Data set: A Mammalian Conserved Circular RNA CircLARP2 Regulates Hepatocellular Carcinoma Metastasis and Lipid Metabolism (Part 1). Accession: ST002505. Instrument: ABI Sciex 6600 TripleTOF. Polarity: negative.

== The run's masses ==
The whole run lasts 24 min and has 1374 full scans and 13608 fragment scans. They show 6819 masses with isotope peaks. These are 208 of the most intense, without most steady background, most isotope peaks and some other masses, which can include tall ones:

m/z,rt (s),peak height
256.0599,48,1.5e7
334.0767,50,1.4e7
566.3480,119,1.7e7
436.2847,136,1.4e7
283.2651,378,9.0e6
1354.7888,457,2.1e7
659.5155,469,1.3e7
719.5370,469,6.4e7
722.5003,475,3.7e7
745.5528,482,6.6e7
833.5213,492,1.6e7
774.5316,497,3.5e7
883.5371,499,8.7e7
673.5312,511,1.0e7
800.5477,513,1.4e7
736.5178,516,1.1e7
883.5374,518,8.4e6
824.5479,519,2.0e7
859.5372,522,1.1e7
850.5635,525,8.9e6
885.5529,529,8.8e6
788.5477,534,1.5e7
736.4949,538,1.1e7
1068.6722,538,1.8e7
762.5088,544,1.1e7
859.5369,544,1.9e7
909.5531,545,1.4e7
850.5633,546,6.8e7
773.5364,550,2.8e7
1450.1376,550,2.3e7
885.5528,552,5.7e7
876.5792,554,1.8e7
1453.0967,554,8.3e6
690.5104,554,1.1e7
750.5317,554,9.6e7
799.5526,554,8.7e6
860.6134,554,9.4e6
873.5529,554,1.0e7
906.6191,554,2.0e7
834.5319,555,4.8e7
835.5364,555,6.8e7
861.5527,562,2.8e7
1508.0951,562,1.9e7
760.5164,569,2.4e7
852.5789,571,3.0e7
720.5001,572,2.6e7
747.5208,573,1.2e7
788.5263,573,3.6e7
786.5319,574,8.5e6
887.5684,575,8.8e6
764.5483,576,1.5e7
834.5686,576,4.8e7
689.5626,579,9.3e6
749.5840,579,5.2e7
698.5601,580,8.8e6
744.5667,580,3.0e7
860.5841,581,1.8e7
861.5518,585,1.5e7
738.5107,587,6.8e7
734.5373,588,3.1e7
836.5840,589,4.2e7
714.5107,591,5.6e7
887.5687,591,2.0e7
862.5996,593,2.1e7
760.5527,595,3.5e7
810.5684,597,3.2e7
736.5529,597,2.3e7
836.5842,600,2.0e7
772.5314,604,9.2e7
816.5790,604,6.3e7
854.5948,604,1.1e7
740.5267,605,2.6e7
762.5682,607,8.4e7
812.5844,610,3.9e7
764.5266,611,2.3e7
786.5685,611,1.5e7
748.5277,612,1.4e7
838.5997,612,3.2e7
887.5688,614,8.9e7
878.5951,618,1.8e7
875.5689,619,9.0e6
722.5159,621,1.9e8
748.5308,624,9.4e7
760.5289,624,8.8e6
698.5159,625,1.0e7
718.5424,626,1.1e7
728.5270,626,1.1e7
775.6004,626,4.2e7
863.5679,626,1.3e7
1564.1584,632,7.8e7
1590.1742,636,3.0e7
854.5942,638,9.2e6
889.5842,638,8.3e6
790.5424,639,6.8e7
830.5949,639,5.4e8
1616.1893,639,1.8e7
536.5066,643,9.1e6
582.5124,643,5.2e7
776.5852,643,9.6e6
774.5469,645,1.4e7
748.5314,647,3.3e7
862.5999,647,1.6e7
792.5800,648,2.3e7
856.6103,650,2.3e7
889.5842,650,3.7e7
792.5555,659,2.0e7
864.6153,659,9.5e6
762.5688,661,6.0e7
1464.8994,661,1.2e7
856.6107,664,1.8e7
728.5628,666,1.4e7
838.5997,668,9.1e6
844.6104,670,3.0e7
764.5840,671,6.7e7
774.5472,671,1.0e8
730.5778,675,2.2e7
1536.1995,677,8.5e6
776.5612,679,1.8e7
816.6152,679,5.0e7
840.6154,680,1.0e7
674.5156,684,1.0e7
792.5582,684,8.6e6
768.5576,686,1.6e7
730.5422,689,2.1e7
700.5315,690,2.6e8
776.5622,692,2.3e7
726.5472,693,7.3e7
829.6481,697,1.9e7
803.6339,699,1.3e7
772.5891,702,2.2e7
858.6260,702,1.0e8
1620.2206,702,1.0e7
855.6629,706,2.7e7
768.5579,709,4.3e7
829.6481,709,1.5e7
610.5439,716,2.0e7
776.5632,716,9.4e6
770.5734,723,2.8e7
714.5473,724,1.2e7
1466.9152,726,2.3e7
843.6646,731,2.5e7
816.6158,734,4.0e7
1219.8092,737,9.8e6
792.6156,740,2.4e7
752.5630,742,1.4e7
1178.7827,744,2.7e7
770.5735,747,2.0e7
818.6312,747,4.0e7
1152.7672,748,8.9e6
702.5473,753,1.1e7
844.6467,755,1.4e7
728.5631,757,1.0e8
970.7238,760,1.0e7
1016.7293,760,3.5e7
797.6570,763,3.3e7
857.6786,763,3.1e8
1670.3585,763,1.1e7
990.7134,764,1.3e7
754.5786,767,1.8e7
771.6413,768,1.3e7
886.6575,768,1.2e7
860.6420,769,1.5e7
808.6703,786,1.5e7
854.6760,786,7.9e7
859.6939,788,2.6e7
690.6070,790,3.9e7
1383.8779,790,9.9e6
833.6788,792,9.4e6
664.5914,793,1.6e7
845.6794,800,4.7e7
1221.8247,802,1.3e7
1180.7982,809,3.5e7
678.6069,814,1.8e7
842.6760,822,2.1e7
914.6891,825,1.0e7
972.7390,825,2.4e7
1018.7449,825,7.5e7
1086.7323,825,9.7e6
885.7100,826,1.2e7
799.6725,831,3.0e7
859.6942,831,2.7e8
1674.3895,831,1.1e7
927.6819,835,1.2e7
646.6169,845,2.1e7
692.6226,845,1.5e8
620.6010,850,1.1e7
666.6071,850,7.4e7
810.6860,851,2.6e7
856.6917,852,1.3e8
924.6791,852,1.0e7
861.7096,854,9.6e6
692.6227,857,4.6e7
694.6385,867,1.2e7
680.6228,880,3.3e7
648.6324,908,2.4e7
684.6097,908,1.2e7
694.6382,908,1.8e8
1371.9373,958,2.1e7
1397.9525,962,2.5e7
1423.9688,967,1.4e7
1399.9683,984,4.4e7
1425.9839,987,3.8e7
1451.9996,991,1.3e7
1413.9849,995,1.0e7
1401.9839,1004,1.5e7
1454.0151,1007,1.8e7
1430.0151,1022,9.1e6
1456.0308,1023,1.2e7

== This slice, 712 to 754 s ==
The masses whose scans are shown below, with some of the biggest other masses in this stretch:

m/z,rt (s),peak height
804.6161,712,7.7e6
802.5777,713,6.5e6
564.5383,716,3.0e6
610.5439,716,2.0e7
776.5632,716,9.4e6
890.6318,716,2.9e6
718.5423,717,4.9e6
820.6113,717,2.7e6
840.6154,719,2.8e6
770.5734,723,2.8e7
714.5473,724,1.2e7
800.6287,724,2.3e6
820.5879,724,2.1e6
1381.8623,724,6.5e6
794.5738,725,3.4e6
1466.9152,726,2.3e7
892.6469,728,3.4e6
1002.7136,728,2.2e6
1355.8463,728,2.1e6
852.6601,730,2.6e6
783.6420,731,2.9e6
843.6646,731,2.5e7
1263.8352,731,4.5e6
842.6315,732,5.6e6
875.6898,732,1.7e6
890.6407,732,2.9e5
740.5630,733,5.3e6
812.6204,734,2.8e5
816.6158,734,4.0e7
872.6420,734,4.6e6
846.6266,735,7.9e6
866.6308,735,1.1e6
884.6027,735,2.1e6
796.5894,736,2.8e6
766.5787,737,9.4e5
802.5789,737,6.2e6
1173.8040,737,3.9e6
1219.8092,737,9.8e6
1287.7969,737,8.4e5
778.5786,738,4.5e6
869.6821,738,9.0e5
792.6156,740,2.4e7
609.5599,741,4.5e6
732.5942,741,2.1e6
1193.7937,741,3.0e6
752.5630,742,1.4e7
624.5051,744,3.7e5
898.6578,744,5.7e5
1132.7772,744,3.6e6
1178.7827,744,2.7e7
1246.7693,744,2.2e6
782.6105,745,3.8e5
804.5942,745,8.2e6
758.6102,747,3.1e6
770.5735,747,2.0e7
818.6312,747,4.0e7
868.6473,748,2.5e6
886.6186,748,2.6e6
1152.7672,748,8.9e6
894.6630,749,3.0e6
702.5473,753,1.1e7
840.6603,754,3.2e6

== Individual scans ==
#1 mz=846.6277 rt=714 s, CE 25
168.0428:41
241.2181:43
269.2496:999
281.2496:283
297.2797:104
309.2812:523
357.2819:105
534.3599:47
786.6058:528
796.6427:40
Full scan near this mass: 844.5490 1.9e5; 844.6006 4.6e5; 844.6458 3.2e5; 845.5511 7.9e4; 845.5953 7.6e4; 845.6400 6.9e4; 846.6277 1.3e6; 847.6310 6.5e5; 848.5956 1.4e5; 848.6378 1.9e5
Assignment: phosphatidylcholine; PC 17:0_20:1; C45H88NO8P; [M+HCOO]-.

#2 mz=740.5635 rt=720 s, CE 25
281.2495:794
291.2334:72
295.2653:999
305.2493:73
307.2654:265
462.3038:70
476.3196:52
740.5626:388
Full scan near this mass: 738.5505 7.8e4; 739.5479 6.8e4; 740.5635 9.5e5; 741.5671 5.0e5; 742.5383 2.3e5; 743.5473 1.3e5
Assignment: Likely formula C42H80NO7P ([M-H]-, ion C42H79NO7P-). Confidence 0.99. Class: Glycerophospholipids.

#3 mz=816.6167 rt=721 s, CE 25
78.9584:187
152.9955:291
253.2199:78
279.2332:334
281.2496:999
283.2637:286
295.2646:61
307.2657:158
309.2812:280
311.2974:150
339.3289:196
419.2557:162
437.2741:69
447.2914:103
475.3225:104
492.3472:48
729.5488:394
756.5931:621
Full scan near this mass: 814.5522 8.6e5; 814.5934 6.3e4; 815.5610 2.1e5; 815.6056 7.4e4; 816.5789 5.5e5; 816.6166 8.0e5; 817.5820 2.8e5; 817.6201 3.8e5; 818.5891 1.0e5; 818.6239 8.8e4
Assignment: Losses from the precursor: C2H4O2 to 756.5931. Tentatively the lipid PC O-36:2 (C44H86NO7P, [M+HCOO]-). Confidence 0.51.

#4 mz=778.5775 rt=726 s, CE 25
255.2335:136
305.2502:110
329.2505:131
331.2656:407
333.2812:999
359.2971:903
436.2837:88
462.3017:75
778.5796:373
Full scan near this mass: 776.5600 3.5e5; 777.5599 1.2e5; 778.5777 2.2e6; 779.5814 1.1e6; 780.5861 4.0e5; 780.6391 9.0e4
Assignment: Assigned product ions: 359.2971 C24H39O2-, 333.2812 C22H37O2-. Likely formula C45H82NO7P ([M-H]-, ion C45H81NO7P-). Confidence 0.95. Class: Glycerophospholipids.

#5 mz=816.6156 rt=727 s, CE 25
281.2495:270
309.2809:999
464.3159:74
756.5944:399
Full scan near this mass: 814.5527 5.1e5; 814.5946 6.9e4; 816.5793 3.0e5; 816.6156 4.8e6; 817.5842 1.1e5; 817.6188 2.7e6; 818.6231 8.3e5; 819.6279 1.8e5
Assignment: Losses from the precursor: C2H4O2 to 756.5944. Tentative composition C45H87NO9P-. Confidence 0.58.

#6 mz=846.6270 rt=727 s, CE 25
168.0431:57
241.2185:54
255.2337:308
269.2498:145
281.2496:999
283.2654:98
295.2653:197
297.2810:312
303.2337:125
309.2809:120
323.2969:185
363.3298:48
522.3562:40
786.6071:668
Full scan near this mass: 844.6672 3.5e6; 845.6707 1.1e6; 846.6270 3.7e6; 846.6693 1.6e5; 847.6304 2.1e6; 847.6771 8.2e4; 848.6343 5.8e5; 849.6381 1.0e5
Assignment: Assigned ions: 323.2969 C21H39O2-, 297.2810 C19H37O2-, 295.2653 C19H35O2-, 281.2496 C18H33O2-, 269.2498 C17H33O2-, 255.2337 C16H31O2-. [M+HCOO]- of PC 37:1, C45H88NO8P (rule-based lipid annotation).

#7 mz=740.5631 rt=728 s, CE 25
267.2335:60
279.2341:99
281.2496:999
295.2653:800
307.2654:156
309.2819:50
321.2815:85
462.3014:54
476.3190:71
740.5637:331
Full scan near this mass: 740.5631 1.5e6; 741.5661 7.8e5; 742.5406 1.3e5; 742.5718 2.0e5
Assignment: Fragments: 307.2654 C20H35O2-, 295.2653 C19H35O2-, 281.2496 C18H33O2-, 279.2341 C18H31O2-. Likely formula C42H80NO7P ([M-H]-, ion C42H79NO7P-). Confidence 0.99. Class: Glycerophospholipids.

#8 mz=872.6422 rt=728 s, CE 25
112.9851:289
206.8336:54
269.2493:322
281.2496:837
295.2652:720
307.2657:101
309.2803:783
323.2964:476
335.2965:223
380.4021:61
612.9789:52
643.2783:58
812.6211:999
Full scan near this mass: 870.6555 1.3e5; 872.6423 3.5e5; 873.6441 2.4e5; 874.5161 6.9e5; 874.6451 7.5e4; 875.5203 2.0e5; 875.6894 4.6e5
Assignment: Fragments: 812.6211 C46H87NO8P-, 309.2803 C20H37O2-, 281.2496 C18H33O2-. Level 3: PC 39:2 | C47H90NO8P | [M+HCOO]-.

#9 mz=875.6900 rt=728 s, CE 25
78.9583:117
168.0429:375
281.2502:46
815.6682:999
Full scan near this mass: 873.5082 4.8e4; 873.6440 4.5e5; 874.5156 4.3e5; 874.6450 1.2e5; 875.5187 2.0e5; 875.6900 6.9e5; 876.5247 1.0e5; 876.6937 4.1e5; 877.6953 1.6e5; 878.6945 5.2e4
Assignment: Losses from the precursor: C2H4O2 to 815.6682. Assigned product ions: 815.6682 C46H92N2O7P-, 168.0429 C4H11NO4P-. Probably SM 42:1;O3, C47H95N2O7P, as [M+HCOO]-. Confidence 0.84.

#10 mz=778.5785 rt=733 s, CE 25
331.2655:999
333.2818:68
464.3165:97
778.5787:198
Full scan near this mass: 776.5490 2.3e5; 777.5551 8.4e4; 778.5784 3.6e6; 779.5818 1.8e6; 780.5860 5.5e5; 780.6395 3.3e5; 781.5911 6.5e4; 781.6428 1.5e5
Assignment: Fragments: 464.3165 C23H47NO6P-, 333.2818 C22H37O2-, 331.2655 C22H35O2-. Tentatively the lipid PE O-40:5 (C45H82NO7P, [M-H]-). Confidence 0.52.

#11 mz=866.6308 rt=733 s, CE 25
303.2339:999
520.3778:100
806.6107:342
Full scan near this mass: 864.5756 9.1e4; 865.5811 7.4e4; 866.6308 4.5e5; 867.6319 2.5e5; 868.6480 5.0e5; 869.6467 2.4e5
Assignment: Tentatively the lipid PC O-40:5 (C48H88NO7P, [M+HCOO]-). Confidence 0.57.

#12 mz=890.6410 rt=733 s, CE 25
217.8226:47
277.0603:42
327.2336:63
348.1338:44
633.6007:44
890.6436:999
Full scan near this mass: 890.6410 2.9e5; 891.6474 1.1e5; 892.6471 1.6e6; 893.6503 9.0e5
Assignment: Likely formula C48H93NO11S ([M-H]-, ion C48H92NO11S-). A better scan would help confirm this. Confidence 0.76.

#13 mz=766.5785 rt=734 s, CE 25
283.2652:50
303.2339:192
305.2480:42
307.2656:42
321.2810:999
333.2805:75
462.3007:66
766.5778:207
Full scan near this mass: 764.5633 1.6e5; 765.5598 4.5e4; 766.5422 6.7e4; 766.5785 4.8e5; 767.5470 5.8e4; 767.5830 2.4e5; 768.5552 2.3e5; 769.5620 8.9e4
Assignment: Tentative composition C44H81NO7P-.

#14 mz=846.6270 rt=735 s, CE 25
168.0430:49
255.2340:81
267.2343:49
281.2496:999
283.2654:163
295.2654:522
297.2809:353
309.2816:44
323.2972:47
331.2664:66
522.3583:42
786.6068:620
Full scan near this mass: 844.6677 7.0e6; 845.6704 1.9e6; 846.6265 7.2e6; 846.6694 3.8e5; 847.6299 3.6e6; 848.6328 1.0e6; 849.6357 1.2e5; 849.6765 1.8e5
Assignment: [M+HCOO]- of PC 37:1, C45H88NO8P (rule-based lipid annotation). Sum composition; the individual chains are not resolved.

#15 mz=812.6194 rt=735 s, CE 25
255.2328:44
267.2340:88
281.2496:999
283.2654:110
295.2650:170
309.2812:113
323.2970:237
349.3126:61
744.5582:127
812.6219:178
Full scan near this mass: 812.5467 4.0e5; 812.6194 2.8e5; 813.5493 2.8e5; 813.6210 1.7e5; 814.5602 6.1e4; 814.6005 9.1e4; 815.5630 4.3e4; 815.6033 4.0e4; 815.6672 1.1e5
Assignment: Appears at about the same time as scan 8, which has this ion among its fragments, so it may be a piece formed before the scan. Without that clue: Likely formula C46H88NO8P ([M-H]-, ion C46H87NO8P-). Confidence 0.78. Class: Glycerophospholipids. The spectrum may be mixed.

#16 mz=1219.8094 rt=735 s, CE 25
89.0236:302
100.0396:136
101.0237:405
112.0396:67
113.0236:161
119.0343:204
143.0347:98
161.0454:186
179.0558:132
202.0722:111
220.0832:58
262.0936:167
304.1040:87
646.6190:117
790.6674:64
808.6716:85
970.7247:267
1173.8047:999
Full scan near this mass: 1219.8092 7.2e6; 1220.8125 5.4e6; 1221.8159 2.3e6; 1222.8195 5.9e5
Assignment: Composition C63H115N2O20-; not identified further. Confidence 0.94. Class: Sphingolipids.

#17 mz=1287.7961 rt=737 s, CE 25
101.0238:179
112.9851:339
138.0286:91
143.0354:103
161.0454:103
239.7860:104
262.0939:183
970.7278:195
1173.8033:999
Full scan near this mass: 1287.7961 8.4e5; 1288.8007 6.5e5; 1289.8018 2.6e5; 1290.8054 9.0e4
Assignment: Comes out with scan 16, and the two masses fit one molecule, C62H114N2O18, as [M+HCOO]- there and [M+HCOO+HCOONa]- here. From this scan alone: Composition C64H114F3N2O20-; not identified further. This ion alone may not settle the call. Confidence 0.90.

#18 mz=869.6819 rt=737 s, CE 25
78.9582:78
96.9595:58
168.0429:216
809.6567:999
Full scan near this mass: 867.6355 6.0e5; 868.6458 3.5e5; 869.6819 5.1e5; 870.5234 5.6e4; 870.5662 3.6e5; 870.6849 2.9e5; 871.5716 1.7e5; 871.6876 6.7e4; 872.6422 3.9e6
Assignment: Tentative composition C49H94N2O8P-. Confidence 0.75.

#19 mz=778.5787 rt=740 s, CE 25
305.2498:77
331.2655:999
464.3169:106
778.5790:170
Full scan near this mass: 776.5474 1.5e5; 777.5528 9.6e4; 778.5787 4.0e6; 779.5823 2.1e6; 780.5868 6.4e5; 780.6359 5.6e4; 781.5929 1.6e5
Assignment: Peaks explained: 464.3169 C23H47NO6P-, 331.2655 C22H35O2-, 305.2498 C20H33O2-. [M-H]- of PE O-40:5, C45H82NO7P. Confidence 0.98.

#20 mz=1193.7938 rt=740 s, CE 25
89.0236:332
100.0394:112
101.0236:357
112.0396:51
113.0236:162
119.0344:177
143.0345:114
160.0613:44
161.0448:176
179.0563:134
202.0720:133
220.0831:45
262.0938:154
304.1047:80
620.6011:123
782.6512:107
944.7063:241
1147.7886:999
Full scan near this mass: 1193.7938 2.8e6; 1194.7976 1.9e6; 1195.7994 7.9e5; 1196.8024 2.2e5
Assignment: Assigned ions: 1147.7886 C60H111N2O18-, 944.7063 C52H98NO13-, 119.0344 C4H7O4-. Composition C61H113N2O20-; not identified further. Confidence 0.97. Class: Sphingolipids.

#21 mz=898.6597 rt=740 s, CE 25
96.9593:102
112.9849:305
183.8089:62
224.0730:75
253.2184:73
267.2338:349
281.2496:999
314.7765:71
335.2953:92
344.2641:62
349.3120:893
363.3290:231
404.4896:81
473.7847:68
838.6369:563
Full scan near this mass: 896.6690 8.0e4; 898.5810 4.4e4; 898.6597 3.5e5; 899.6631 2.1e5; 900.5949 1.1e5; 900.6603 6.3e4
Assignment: Fragments are those of a phosphatidylcholine. Mass fits PC 18:1_23:2, C49H92NO8P, as [M+HCOO]-. Chain lengths come from the fragments; sn-positions and double-bond positions are open.

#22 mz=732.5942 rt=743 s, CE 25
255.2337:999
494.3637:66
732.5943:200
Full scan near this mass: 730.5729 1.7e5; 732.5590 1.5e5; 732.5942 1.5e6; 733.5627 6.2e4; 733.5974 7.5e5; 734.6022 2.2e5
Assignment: Assigned product ions: 494.3637 C25H53NO6P-, 255.2337 C16H31O2-. Composition C41H83NO7P-; not identified further. Confidence 1.00. Class: Glycerophospholipids.

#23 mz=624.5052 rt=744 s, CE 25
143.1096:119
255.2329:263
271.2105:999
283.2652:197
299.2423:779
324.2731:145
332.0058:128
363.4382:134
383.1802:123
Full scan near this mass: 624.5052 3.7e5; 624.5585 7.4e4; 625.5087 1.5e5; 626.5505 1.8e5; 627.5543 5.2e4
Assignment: Ranked ion formulas (unconfirmed): C37H70NO4S-, score 0.62. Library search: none.

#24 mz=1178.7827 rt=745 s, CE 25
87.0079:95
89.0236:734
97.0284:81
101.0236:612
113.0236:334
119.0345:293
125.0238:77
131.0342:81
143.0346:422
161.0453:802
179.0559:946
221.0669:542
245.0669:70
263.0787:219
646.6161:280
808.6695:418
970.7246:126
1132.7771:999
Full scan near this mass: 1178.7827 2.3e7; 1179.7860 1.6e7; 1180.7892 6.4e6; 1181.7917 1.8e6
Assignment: Composition C61H112NO20-; not identified further. Confidence 0.98. Class: Sphingolipids.

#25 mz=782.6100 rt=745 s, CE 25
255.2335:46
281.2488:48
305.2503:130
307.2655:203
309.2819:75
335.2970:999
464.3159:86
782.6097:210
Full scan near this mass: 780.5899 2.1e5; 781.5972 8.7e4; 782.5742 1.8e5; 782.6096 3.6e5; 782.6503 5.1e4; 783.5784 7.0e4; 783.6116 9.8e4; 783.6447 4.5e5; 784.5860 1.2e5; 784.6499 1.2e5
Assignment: Composition C45H85NO7P-; not identified further. Confidence 0.98. Class: Glycerophospholipids.

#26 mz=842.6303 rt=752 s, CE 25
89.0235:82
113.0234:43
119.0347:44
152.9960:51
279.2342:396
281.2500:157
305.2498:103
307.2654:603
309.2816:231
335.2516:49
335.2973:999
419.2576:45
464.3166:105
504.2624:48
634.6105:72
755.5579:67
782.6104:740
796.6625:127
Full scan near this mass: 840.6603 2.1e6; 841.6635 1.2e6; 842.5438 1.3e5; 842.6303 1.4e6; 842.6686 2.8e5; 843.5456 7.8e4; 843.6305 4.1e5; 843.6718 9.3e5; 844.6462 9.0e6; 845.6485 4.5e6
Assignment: Fragment formulas: 782.6104 C45H85NO7P-, 335.2973 C22H39O2-, 309.2816 C20H37O2-, 307.2654 C20H35O2-, 281.2500 C18H33O2-, 279.2342 C18H31O2-. Tentatively the lipid PC O-38:3 (C46H88NO7P, [M+HCOO]-). Confidence 0.51.

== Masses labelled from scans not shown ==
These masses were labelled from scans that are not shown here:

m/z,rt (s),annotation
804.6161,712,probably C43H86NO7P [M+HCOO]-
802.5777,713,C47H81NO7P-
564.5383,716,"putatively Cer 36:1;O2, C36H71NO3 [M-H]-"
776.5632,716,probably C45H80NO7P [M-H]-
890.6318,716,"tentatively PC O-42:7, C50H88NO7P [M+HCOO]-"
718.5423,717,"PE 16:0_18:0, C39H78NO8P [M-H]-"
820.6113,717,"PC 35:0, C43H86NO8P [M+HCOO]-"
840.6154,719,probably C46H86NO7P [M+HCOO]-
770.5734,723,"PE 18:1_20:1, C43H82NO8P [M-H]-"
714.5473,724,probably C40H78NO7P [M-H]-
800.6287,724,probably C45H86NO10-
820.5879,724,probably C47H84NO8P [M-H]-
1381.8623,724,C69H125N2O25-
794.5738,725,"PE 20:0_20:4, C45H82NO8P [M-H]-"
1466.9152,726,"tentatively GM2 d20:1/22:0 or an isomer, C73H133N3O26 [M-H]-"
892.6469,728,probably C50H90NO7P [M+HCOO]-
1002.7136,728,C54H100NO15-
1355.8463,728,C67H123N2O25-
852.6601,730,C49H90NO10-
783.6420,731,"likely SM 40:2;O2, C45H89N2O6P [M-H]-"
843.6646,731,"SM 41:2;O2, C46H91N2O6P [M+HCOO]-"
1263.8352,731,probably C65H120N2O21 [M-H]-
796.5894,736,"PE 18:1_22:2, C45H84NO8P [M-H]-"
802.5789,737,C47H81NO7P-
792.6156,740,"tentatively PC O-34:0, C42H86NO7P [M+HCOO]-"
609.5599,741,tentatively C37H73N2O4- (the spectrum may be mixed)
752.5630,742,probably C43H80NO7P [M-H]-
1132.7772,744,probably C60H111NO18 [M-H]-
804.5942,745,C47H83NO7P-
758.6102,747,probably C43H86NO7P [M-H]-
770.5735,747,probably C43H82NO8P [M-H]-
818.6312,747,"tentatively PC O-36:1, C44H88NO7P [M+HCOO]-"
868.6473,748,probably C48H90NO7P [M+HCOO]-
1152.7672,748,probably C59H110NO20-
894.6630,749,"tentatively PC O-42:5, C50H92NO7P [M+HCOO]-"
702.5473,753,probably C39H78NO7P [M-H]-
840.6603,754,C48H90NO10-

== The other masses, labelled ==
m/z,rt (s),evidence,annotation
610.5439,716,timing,probably [M+HCOO]- of the molecule that gives 564.5383 (putatively Cer 36:1;O2)
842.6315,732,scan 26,"tentatively PC O-38:3, C46H88NO7P [M+HCOO]-"
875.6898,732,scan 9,"likely SM 42:1;O3, C47H95N2O7P [M+HCOO]-"
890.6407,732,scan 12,probably C48H93NO11S [M-H]-
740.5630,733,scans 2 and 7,probably C42H80NO7P [M-H]-
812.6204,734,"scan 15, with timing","C46H87NO8P-, probably an in-source fragment of the molecule that gives 872.6420 (PC 39:2)"
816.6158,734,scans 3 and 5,"tentatively PC O-36:2, C44H86NO7P [M+HCOO]-"
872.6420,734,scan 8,"PC 39:2, C47H90NO8P [M+HCOO]-"
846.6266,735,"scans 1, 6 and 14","PC 17:0_20:1, C45H88NO8P [M+HCOO]-"
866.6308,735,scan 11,"tentatively PC O-40:5, C48H88NO7P [M+HCOO]-"
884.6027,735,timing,probably [M+HCOO+HCOONa]- of the molecule that gives 816.6158 (tentatively PC O-36:2)
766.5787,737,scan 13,tentatively C44H81NO7P-
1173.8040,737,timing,probably [M-H]- of the molecule that gives 1219.8092 (C62H114N2O18)
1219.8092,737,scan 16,"C63H115N2O20-, which with 1173.8040 fits [M+HCOO]- of C62H114N2O18"
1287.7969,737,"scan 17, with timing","probably C64H114F3N2O20-, though it may just be [M+HCOO+HCOONa]- of the molecule that gives 1219.8092 (C62H114N2O18)"
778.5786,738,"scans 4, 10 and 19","PE O-40:5, C45H82NO7P [M-H]-"
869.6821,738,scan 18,tentatively C49H94N2O8P-
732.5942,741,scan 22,C41H83NO7P-
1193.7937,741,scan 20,C61H113N2O20-
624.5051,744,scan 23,unlabelled
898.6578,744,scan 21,"PC 18:1_23:2, C49H92NO8P [M+HCOO]-"
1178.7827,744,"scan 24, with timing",probably [M+HCOO]- of the molecule that gives 1132.7772 (C60H111NO18)
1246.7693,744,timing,probably [M+CF3COO]- of the molecule that gives 1132.7772 (C60H111NO18)
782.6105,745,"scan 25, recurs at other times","C45H85NO7P- (perhaps background, or a peak's tail)"
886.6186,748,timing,probably [M+HCOO+HCOONa]- of the molecule that gives 818.6312 (tentatively PC O-36:1)

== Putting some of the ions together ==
- At 716 s, 2 masses probably come from one molecule, putatively Cer 36:1;O2 (C36H71NO3): 564.5383 [M-H]- and 610.5439 [M+HCOO]-.
- At 734 s, 2 masses probably come from one molecule, PC 39:2 (C47H90NO8P): 872.6420 [M+HCOO]- and 812.6204 fragment.
- At 734 s, 2 masses probably come from one molecule, tentatively PC O-36:2 (C44H86NO7P): 816.6158 [M+HCOO]- and 884.6027 [M+HCOO+HCOONa]-.
- At 737 s, 2 masses probably come from one molecule, C62H114N2O18: 1219.8092 [M+HCOO]- and 1173.8040 [M-H]-.
- At 744 s, 3 masses probably come from one molecule, C60H111NO18: 1132.7772 [M-H]-, 1178.7827 [M+HCOO]- and 1246.7693 [M+CF3COO]-.
- At 747 s, 2 masses probably come from one molecule, tentatively PC O-36:1 (C44H88NO7P): 818.6312 [M+HCOO]- and 886.6186 [M+HCOO+HCOONa]-.